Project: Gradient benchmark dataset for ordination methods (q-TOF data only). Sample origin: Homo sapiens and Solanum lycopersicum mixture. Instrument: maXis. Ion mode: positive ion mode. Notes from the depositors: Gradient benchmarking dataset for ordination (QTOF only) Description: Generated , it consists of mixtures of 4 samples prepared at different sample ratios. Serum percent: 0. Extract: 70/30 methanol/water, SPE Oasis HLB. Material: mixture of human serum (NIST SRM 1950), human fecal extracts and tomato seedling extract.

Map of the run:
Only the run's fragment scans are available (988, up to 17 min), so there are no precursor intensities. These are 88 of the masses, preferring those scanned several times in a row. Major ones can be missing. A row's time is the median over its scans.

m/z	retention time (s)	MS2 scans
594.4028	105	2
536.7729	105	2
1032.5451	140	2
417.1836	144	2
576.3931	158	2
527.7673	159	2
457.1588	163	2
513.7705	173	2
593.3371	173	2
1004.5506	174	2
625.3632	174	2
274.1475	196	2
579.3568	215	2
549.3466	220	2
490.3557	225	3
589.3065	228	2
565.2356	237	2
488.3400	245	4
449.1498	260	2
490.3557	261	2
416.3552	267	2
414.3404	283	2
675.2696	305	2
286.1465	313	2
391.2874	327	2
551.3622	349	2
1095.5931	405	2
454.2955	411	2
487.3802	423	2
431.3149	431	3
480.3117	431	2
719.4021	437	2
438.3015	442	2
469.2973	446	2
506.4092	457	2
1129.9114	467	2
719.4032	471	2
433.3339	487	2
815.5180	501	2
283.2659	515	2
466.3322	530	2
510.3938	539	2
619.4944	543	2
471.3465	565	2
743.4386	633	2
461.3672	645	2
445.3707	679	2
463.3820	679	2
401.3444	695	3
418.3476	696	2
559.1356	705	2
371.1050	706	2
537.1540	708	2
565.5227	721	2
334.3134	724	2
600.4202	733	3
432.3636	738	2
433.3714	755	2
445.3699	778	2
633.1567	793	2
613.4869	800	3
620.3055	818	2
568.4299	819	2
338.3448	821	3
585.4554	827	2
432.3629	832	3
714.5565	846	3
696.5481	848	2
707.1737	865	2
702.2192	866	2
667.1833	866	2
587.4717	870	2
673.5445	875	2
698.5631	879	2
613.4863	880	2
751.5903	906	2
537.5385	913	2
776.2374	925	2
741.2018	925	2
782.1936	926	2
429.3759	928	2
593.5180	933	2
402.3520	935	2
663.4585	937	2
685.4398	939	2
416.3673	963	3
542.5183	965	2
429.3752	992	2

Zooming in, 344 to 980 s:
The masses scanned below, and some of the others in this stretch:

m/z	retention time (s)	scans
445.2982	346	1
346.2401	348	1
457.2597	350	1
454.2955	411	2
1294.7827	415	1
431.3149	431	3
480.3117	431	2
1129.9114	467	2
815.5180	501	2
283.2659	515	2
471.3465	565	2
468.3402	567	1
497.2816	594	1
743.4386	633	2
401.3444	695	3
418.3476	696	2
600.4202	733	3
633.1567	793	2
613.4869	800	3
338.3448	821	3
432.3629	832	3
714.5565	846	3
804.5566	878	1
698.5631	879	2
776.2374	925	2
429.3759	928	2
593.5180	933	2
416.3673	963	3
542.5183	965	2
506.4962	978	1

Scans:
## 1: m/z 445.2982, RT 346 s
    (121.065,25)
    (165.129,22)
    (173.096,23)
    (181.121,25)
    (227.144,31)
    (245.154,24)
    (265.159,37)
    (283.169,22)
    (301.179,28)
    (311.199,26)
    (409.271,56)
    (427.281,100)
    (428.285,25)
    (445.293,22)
The ion is C27H41O5+. A better scan would help confirm this.

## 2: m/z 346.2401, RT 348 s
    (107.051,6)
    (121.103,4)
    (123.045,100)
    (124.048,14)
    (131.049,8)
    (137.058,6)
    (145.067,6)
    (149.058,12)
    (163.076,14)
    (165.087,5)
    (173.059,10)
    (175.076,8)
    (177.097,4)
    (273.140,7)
Ion formula probably C21H32NO3+. A better scan would help confirm this. Confidence 0.86.
Annotated peaks:
- 175.076: C11H11O2+
- 163.076: C10H11O2+
- 145.067: C10H9O+
- 131.049: C9H7O+
- 123.045: C7H7O2+
- 107.051: C7H7O+

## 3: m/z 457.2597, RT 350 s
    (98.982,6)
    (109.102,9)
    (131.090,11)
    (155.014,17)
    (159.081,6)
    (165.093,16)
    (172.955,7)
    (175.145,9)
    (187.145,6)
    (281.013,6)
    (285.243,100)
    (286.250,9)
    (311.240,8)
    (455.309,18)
Ion formula probably C20H42O9P+.

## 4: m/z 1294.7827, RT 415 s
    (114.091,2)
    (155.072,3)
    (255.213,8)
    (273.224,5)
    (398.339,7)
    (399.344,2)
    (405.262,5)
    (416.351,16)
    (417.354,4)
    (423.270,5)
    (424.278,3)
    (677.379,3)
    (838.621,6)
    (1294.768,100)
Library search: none. No formula scored well. Small ions: 155.072 C8H11O3+.

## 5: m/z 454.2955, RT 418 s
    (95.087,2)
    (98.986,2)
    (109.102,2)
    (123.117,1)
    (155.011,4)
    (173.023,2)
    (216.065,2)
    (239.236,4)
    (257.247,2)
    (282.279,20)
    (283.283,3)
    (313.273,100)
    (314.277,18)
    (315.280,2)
The ion is C21H45NO7P+. A better scan would help confirm this.

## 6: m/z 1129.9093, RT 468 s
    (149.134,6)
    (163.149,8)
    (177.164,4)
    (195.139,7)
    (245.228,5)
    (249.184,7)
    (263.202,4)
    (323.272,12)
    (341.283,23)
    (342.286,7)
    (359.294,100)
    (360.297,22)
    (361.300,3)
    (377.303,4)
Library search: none. No formula scored well. Small ions: 163.149 C12H19+, 149.134 C11H17+.

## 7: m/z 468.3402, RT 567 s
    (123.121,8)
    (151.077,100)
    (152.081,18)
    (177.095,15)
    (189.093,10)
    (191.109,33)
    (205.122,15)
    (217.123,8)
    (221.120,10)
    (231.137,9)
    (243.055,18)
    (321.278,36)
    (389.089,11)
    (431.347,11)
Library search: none. No formula scored well. Small ions: 151.077 C9H11O2+.

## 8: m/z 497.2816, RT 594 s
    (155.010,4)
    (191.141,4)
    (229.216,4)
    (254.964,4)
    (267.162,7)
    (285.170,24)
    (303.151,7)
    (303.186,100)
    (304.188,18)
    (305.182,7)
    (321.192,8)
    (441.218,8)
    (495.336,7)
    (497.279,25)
[M+Na]+ of C28H43O4P; best candidate, uncertain: bis(2,4-ditert-butylphenyl) hydrogen phosphate, CC(C)(C)c1ccc(OP(=O)(O)Oc2ccc(C(C)(C)C)cc2C(C)(C)C)c(C(C)(C)C)c1. Another ion of the same compound would help confirm this. Confidence 0.53.
Annotated peaks:
- 497.279: C28H43NaO4P+ (precursor)
- 441.218: C24H35NaO4P+

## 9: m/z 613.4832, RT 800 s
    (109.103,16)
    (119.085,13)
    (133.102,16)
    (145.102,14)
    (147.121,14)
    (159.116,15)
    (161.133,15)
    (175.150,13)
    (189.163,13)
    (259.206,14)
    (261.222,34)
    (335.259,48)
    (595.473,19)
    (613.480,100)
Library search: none. Ranked ion formulas (unconfirmed): C34H65N2O7+, score 0.84. The first would be C34H64N2O7 as [M+H]+. If C34H65N2O7+: peaks explained: 595.473 C34H63N2O6+, 335.259 C21H35O3+, 261.222 C18H29O+, 175.150 C13H19+, 161.133 C12H17+, 145.102 C11H13+, 133.102 C10H13+, 109.103 C8H13+. Losses from the precursor: H2O to 595.473.

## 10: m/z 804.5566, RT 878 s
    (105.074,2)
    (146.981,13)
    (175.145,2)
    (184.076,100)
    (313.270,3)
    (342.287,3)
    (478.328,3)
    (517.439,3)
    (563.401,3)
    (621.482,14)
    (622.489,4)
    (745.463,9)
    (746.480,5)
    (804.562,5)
Likely the lipid PC 38:7 (C46H78NO8P, [M+H]+). A better scan would help confirm this. Confidence 0.85.
Annotated peaks:
- 804.562: C46H79NO8P+ (precursor)
- 746.480: C42H69NO8P+
- 622.489: C40H64NO4+
- 184.076: C12H10NO+

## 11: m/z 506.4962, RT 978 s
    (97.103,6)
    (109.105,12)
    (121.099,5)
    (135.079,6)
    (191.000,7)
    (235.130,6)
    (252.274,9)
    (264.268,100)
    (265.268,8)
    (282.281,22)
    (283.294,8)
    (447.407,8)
Ion formula probably C33H64NO2+. A better scan would help confirm this.

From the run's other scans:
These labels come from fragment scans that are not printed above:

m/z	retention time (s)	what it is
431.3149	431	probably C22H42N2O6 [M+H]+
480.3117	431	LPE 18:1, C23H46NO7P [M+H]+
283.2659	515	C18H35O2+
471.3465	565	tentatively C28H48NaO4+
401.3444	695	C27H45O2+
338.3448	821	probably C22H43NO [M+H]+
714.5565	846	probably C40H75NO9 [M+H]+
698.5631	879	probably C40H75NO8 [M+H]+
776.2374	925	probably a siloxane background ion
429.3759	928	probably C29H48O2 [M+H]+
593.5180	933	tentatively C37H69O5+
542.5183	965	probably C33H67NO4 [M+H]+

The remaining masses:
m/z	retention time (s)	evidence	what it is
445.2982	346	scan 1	probably C27H41O5+
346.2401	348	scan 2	tentatively C21H32NO3+
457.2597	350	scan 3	tentatively C20H42O9P+
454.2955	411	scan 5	probably C21H45NO7P+
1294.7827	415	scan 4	unknown
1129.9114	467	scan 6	unknown
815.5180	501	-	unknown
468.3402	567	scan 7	unknown
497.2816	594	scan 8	tentatively bis(2,4-ditert-butylphenyl) hydrogen phosphate, C28H43O4P [M+Na]+, usually a lab contaminant
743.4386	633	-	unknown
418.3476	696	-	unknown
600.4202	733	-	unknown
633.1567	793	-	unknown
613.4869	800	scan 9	unknown
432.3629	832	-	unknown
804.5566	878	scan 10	likely PC 38:7, C46H78NO8P [M+H]+
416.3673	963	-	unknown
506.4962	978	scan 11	tentatively C33H64NO2+